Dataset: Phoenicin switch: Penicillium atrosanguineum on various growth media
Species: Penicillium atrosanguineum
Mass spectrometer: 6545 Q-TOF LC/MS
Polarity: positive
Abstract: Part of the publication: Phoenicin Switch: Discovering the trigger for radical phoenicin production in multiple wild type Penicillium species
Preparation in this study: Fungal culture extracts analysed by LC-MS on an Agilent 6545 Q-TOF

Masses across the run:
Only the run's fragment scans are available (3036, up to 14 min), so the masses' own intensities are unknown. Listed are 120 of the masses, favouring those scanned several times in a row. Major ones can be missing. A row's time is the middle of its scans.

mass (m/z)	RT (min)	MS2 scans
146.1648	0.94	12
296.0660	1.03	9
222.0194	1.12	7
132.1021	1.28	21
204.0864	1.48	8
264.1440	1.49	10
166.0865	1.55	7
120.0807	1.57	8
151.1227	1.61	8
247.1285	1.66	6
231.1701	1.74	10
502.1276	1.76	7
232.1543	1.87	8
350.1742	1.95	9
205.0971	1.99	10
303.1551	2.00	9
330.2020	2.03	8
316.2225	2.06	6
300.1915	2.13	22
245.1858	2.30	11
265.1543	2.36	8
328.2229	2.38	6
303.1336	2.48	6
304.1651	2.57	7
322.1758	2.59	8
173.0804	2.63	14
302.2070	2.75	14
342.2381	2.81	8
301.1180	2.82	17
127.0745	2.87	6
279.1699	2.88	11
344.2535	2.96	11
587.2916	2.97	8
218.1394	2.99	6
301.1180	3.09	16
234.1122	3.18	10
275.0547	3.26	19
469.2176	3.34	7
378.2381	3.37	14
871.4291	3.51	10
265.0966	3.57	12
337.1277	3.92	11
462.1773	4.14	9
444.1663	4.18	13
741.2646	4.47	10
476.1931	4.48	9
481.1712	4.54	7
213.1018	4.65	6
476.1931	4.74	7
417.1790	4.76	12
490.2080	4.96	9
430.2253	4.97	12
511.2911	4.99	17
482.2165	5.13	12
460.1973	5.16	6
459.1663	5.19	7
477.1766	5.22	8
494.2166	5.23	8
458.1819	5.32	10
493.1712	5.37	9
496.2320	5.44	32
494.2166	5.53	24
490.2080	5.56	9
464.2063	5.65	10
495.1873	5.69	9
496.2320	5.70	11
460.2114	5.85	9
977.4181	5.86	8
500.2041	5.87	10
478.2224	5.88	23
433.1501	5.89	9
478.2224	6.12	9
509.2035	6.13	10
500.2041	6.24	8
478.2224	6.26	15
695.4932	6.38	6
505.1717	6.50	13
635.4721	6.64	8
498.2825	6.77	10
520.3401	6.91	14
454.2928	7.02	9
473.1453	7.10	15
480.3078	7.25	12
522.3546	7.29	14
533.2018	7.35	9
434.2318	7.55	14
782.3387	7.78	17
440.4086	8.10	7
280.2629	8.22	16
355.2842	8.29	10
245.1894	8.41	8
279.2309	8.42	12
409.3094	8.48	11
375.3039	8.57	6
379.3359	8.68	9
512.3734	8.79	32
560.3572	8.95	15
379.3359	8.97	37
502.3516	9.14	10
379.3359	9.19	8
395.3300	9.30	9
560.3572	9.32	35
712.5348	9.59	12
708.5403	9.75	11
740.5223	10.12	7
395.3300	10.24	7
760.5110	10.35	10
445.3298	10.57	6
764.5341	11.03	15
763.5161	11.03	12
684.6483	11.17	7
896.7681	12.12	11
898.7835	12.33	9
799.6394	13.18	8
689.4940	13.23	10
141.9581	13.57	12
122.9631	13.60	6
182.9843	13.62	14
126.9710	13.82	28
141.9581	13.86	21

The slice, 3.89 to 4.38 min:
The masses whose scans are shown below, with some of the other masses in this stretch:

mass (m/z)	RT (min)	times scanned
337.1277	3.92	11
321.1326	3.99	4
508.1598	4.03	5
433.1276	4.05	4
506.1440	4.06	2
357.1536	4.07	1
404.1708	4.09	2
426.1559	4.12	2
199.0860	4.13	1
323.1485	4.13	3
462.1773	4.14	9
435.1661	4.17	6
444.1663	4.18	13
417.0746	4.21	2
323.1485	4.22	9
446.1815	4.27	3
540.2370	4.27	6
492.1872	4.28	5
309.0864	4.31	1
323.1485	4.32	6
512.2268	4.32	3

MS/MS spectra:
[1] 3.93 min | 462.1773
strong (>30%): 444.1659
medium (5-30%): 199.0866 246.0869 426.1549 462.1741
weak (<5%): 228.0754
Best ion formula, uncertain: C24H24N5O5+.
Peak formulas, by exact mass:
- m/z 462.1741 precursor
- m/z 444.1659 C24H22N5O4+ (loss of H2O)
- m/z 426.1549 C24H20N5O3+ (loss of 2 H2O)
- m/z 246.0869 C12H12N3O3+
- m/z 199.0866 C12H11N2O+

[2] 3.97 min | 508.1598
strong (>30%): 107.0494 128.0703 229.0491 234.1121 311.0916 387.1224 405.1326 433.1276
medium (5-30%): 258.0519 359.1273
Best ion formula, uncertain: C27H26NO9+.
Peak formulas, by exact mass:
- m/z 433.1276 C25H21O7+ (loss of C2H5NO2)
- m/z 405.1326 C24H21O6+
- m/z 387.1224 C24H19O5+
- m/z 359.1273 C23H19O4+
- m/z 311.0916 C18H15O5+
- m/z 258.0519 C14H10O5+•
- m/z 234.1121 C13H16NO3+
- m/z 229.0491 C13H9O4+
- m/z 128.0703 C6H10NO2+
- m/z 107.0494 C7H7O+

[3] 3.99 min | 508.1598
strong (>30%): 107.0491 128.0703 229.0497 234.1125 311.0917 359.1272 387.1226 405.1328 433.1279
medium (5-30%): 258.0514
Best ion formula, uncertain: C27H26NO9+.
Peak formulas, by exact mass:
- m/z 433.1279 C25H21O7+ (loss of C2H5NO2)
- m/z 405.1328 C24H21O6+
- m/z 387.1226 C24H19O5+
- m/z 359.1272 C23H19O4+
- m/z 311.0917 C18H15O5+
- m/z 258.0514 C14H10O5+•
- m/z 234.1125 C13H16NO3+
- m/z 229.0497 C13H9O4+
- m/z 128.0703 C6H10NO2+
- m/z 107.0491 C7H7O+

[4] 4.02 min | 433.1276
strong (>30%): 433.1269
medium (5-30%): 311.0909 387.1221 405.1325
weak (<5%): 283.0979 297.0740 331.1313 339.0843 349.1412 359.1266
Losses from the precursor: CO to 405.1325, CH2O2 to 387.1221, C2H2O3 to 359.1266.

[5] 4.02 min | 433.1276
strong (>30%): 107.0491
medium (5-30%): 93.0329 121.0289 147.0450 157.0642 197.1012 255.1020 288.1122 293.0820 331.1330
Best ion formula, uncertain: C25H21O7+.
Peak formulas, by exact mass:
- m/z 331.1330 C22H19O3+
- m/z 255.1020 C16H15O3+
- m/z 157.0642 C11H9O+
- m/z 121.0289 C7H5O2+
- m/z 107.0491 C7H7O+
- m/z 93.0329 C6H5O+

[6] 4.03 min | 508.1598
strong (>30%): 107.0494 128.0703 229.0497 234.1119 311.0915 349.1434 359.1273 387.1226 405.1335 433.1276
Best ion formula, uncertain: C27H26NO9+.
Peak formulas, by exact mass:
- m/z 433.1276 C25H21O7+ (loss of C2H5NO2)
- m/z 405.1335 C24H21O6+
- m/z 387.1226 C24H19O5+
- m/z 359.1273 C23H19O4+
- m/z 349.1434 C22H21O4+
- m/z 311.0915 C18H15O5+
- m/z 234.1119 C13H16NO3+
- m/z 229.0497 C13H9O4+
- m/z 128.0703 C6H10NO2+
- m/z 107.0494 C7H7O+

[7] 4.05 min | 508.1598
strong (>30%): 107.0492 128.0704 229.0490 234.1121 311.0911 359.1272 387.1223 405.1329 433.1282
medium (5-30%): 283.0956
Best ion formula, uncertain: C27H26NO9+.
Peak formulas, by exact mass:
- m/z 433.1282 C25H21O7+ (loss of C2H5NO2)
- m/z 405.1329 C24H21O6+
- m/z 387.1223 C24H19O5+
- m/z 359.1272 C23H19O4+
- m/z 311.0911 C18H15O5+
- m/z 283.0956 C17H15O4+
- m/z 234.1121 C13H16NO3+
- m/z 229.0490 C13H9O4+
- m/z 128.0704 C6H10NO2+
- m/z 107.0492 C7H7O+

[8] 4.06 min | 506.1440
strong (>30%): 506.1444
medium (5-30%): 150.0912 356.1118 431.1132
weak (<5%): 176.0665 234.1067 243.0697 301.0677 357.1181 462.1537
Best ion formula, uncertain: C27H24NO9+.
Peak formulas, by exact mass:
- m/z 506.1444 precursor
- m/z 462.1537 C26H24NO7+ (loss of CO2)
- m/z 431.1132 C25H19O7+ (loss of C2H5NO2)
- m/z 356.1118 C19H18NO6+
- m/z 150.0912 C9H12NO+

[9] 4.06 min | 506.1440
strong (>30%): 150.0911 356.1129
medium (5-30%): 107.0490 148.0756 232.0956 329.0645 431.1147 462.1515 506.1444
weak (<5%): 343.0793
Best ion formula, uncertain: C27H24NO9+.
Peak formulas, by exact mass:
- m/z 506.1444 precursor
- m/z 356.1129 C19H18NO6+
- m/z 343.0793 C18H15O7+
- m/z 329.0645 C17H13O7+
- m/z 232.0956 C13H14NO3+
- m/z 150.0911 C9H12NO+
- m/z 148.0756 C9H10NO+
- m/z 107.0490 C7H7O+

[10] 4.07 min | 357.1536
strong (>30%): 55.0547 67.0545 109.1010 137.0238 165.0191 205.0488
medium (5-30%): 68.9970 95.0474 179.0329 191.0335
Likely formula C17H24O8 ([M+H]+, ion C17H25O8+).
Peak formulas, by exact mass:
- m/z 191.0335 C10H7O4+
- m/z 179.0329 C9H7O4+
- m/z 137.0238 C7H5O3+
- m/z 109.1010 C8H13+
- m/z 68.9970 C3HO2+
- m/z 67.0545 C5H7+
- m/z 55.0547 C4H7+

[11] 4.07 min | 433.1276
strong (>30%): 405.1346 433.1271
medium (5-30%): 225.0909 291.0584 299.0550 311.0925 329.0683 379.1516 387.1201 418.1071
Best ion formula, uncertain: C25H21O7+.
Peak formulas, by exact mass:
- m/z 433.1271 precursor
- m/z 405.1346 C24H21O6+ (loss of CO)
- m/z 311.0925 C18H15O5+
- m/z 299.0550 C16H11O6+
- m/z 225.0909 C15H13O2+

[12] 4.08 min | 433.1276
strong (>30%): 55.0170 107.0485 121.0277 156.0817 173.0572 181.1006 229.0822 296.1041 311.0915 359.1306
Best ion formula, uncertain: C25H21O7+. This scan alone may not settle the call.

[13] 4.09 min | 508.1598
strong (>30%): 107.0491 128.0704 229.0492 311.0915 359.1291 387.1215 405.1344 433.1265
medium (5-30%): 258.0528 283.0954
Best ion formula, uncertain: C27H26NO9+.
Peak formulas, by exact mass:
- m/z 433.1265 C25H21O7+ (loss of C2H5NO2)
- m/z 405.1344 C24H21O6+
- m/z 387.1215 C24H19O5+
- m/z 359.1291 C23H19O4+
- m/z 311.0915 C18H15O5+
- m/z 283.0954 C17H15O4+
- m/z 258.0528 C14H10O5+•
- m/z 229.0492 C13H9O4+
- m/z 128.0704 C6H10NO2+
- m/z 107.0491 C7H7O+

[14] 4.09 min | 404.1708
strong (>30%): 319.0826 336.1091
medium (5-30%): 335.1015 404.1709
Losses from the precursor: C5H8 to 336.1091.

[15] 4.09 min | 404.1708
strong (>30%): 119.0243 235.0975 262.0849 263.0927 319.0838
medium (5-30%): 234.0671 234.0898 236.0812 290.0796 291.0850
No confident match or formula.

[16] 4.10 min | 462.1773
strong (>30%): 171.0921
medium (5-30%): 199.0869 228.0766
Best ion formula, uncertain: C24H24N5O5+. Class: Diazanaphthalenes.
Peak formulas, by exact mass:
- m/z 228.0766 C12H10N3O2+
- m/z 199.0869 C12H11N2O+
- m/z 171.0921 C11H11N2+

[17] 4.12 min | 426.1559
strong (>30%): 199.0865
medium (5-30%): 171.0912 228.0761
Ion formula C24H20N5O3+; adduct and structure open. Class: Diazanaphthalenes.
Peak formulas, by exact mass:
- m/z 228.0761 C12H10N3O2+
- m/z 199.0865 C12H11N2O+
- m/z 171.0912 C11H11N2+

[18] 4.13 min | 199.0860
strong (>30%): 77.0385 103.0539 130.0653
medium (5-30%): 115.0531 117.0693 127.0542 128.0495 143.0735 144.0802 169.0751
Likely formula C12H10N2O ([M+H]+, ion C12H11N2O+).
Peak formulas, by exact mass:
- m/z 169.0751 C11H9N2+ (loss of CH2O)
- m/z 144.0802 C10H10N+ (loss of C2HNO)
- m/z 143.0735 C10H9N+•
- m/z 130.0653 C9H8N+ (loss of C3H3NO)
- m/z 128.0495 C9H6N+ (loss of C3H5NO)
- m/z 127.0542 C10H7+ (loss of C2H4N2O)
- m/z 117.0693 C9H9+ (loss of C3H2N2O)
- m/z 103.0539 C8H7+ (loss of C4H4N2O)
- m/z 77.0385 C6H5+

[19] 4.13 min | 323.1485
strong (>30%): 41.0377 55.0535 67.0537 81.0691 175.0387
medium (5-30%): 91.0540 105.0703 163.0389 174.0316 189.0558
Likely metal adduct ion.

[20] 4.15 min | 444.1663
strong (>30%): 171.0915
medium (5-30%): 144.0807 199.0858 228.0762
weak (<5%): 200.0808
Ion formula C24H22N5O4+; adduct and structure open. Class: Diazanaphthalenes.
Peak formulas, by exact mass:
- m/z 228.0762 C12H10N3O2+
- m/z 200.0808 C11H10N3O+
- m/z 199.0858 C12H11N2O+
- m/z 171.0915 C11H11N2+
- m/z 144.0807 C10H10N+

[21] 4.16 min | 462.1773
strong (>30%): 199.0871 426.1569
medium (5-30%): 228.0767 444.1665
Likely formula C24H23N5O5 ([M+H]+, ion C24H24N5O5+). Class: Diazanaphthalenes.
Peak formulas, by exact mass:
- m/z 444.1665 C24H22N5O4+ (loss of H2O)
- m/z 426.1569 C24H20N5O3+ (loss of 2 H2O)
- m/z 228.0767 C12H10N3O2+
- m/z 199.0871 C12H11N2O+
Possible structures for C24H23N5O5 [M+H]+ (probability):
- 3-hydroxyfumiquinazoline a, CC1NC2N(C1=O)c1ccccc1C2(O)CC1C(=O)NC(C)(O)c2nc3ccccc3c(=O)n21, p=0.18
- other, p=0.82

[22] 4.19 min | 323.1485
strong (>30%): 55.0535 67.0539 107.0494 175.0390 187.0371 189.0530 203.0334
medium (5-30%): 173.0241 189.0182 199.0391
Likely metal adduct ion.

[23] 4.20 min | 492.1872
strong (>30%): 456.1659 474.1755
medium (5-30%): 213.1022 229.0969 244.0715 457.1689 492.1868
Likely formula C25H25N5O6 ([M+H]+, ion C25H26N5O6+). Class: Diazanaphthalenes.
Peak formulas, by exact mass:
- m/z 492.1868 precursor
- m/z 474.1755 C25H24N5O5+ (loss of H2O)
- m/z 456.1659 C25H22N5O4+ (loss of 2 H2O)
- m/z 244.0715 C12H10N3O3+
- m/z 229.0969 C13H13N2O2+
- m/z 213.1022 C13H13N2O+
Possible structures for C25H25N5O6 [M+H]+ (probability):
- CC1(CO)NC2N(C1=O)c1ccccc1C2(O)CC1C(=O)NC(C)(O)c2nc3ccccc3c(=O)n21 (in silico), p=0.11
- other, p=0.89

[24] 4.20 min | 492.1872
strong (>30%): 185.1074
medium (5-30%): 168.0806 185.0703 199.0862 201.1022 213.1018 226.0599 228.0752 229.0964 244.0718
Ion formula C25H26N5O6+; adduct and structure open. Class: Diazanaphthalenes. This scan alone may not settle the call.
Peak formulas, by exact mass:
- m/z 244.0718 C12H10N3O3+
- m/z 229.0964 C13H13N2O2+
- m/z 226.0599 C12H8N3O2+
- m/z 213.1018 C13H13N2O+
- m/z 201.1022 C12H13N2O+
- m/z 199.0862 C12H11N2O+
- m/z 185.1074 C12H13N2+
- m/z 185.0703 C11H9N2O+
- m/z 168.0806 C12H10N+

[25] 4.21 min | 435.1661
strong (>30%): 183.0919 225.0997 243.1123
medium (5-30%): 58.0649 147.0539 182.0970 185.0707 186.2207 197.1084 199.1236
Level 3: C23H22N4O5 | [M+H]+ | Tryptoquivaline Q or isomer | CC1(C)NC2N(C1=O)c1ccccc1C2(O)CC(C(=O)O)n1cnc2ccccc2c1=O. (Organoheterocyclic compounds / Diazanaphthalenes).
Peak formulas, by exact mass:
- m/z 243.1123 C14H15N2O2+
- m/z 225.0997 C11H15NO4+•
- m/z 199.1236 C13H15N2+
- m/z 185.0707 C11H9N2O+
- m/z 183.0919 C12H11N2+
- m/z 182.0970 C13H12N+
- m/z 58.0649 C3H8N+

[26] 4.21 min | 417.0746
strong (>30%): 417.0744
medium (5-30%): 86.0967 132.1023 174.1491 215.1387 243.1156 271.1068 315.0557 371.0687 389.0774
Losses from the precursor: CH2O2 to 371.0687. Low-mass fragments fit 174.1491 C9H20NO2+, 132.1023 C6H14NO2+, 86.0967 C5H12N+. Commonly read as 86.0967 (leucine or isoleucine immonium), though other structures fit.

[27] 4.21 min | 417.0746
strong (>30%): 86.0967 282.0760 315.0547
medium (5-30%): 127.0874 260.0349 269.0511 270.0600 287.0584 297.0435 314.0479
Low-mass fragments fit 86.0967 C5H12N+. Commonly read as 86.0967 (leucine or isoleucine immonium), though other structures fit.

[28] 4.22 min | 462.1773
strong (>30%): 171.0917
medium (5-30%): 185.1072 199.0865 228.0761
Best ion formula, uncertain: C24H24N5O5+. Class: Diazanaphthalenes.
Peak formulas, by exact mass:
- m/z 228.0761 C12H10N3O2+
- m/z 199.0865 C12H11N2O+
- m/z 185.1072 C12H13N2+
- m/z 171.0917 C11H11N2+

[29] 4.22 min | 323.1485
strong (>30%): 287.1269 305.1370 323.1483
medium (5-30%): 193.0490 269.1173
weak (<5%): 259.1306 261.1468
Likely formula C17H22O6 ([M+H]+, ion C17H23O6+).
Peak formulas, by exact mass:
- m/z 323.1483 precursor
- m/z 305.1370 C17H21O5+ (loss of H2O)
- m/z 287.1269 C17H19O4+ (loss of 2 H2O)
- m/z 269.1173 C17H17O3+ (loss of 3 H2O)
- m/z 193.0490 C10H9O4+

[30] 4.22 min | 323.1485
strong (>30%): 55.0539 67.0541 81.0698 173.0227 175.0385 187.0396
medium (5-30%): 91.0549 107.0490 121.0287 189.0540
Likely metal adduct ion.

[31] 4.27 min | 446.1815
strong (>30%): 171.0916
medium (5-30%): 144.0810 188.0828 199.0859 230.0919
C24H23N5O4, seen as [M+H]+. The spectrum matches Fumiquinazoline a, CC1NC2N(C1=O)c1ccccc1C2(O)CC1C(=O)NC(C)c2nc3ccccc3c(=O)n21 (MSI level 2). Compound class: Organoheterocyclic compounds / Diazanaphthalenes.
Peak formulas, by exact mass:
- m/z 230.0919 C12H12N3O2+ (piece *C1C(=O)NC(C)c2nc3ccccc3c(=O)n21)
- m/z 199.0859 C12H11N2O+
- m/z 171.0916 C11H11N2+
- m/z 144.0810 C10H10N+

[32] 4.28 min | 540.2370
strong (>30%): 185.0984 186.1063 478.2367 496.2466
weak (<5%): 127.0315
Losses from the precursor: CO2 to 496.2466. Tentative formulas, best first: C25H38N3O8S+ 0.11.

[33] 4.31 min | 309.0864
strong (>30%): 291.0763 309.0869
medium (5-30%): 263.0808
Likely formula C17H12N2O4 ([M+H]+, ion C17H13N2O4+).
Peak formulas, by exact mass:
- m/z 309.0869 precursor
- m/z 291.0763 C17H11N2O3+ (loss of H2O)
- m/z 263.0808 C16H11N2O2+ (loss of CH2O2)
Possible structures for C17H12N2O4 [M+H]+ (probability):
- Flazin, O=C(O)c1cc2c([nH]c3ccccc32)c(-c2ccc(CO)o2)n1, p=0.41
- Chaetominedione, O=c1[nH]c(O)c2cc3ccccc3nc2c1-c1ccc(CO)o1, p=0.15
- other, p=0.44

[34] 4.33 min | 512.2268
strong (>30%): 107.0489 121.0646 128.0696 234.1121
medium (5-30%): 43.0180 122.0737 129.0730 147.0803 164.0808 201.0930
Best ion formula, uncertain: C28H34NO8+.
Peak formulas, by exact mass:
- m/z 234.1121 C13H16NO3+
- m/z 147.0803 C10H11O+
- m/z 128.0696 C6H10NO2+
- m/z 121.0646 C8H9O+
- m/z 107.0489 C7H7O+
- m/z 43.0180 C2H3O+

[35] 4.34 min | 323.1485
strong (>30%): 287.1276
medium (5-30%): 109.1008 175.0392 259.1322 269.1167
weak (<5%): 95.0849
Likely formula C17H22O6 ([M+H]+, ion C17H23O6+).
Peak formulas, by exact mass:
- m/z 287.1276 C17H19O4+ (loss of 2 H2O)
- m/z 269.1167 C17H17O3+ (loss of 3 H2O)
- m/z 259.1322 C16H19O3+ (loss of CH2O2 + H2O)
- m/z 175.0392 C10H7O3+
- m/z 109.1008 C8H13+
- m/z 95.0849 C7H11+

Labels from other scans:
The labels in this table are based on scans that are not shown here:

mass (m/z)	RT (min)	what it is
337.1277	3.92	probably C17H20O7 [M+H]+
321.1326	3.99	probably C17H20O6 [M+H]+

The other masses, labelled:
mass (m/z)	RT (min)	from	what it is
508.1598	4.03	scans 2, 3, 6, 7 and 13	tentatively C27H26NO9+
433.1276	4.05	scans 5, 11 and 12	tentatively C25H21O7+
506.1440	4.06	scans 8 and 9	tentatively C27H24NO9+
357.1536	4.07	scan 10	probably C17H24O8 [M+H]+
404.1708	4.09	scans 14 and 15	unlabelled
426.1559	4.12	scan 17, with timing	probably [M+H-2H2O]+ of the molecule that gives 462.1773 (C24H23N5O5)
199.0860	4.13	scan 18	probably C12H10N2O [M+H]+
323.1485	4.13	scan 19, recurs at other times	probably a metal adduct ion (perhaps background, or a peak's tail)
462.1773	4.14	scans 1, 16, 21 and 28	probably C24H23N5O5 [M+H]+
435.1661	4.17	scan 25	tentatively Tryptoquivaline Q or an isomer, C23H22N4O5 [M+H]+
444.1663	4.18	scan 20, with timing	probably [M+H-H2O]+ of the molecule that gives 462.1773 (C24H23N5O5)
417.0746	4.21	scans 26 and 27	unlabelled
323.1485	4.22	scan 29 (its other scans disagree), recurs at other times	probably C17H22O6 [M+H]+ (perhaps background, or a peak's tail)
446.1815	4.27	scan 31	putatively Fumiquinazoline a, C24H23N5O4 [M+H]+
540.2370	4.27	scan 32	unlabelled
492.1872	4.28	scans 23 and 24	probably C25H25N5O6 [M+H]+
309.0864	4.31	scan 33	probably C17H12N2O4 [M+H]+
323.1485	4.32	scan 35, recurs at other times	probably C17H22O6 [M+H]+ (perhaps background, or a peak's tail)
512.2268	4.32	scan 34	tentatively C28H34NO8+

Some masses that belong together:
- At 4.14 min, 3 masses probably come from one molecule, C24H23N5O5: 462.1773 [M+H]+, 444.1663 [M+H-H2O]+ and 426.1559 [M+H-2H2O]+.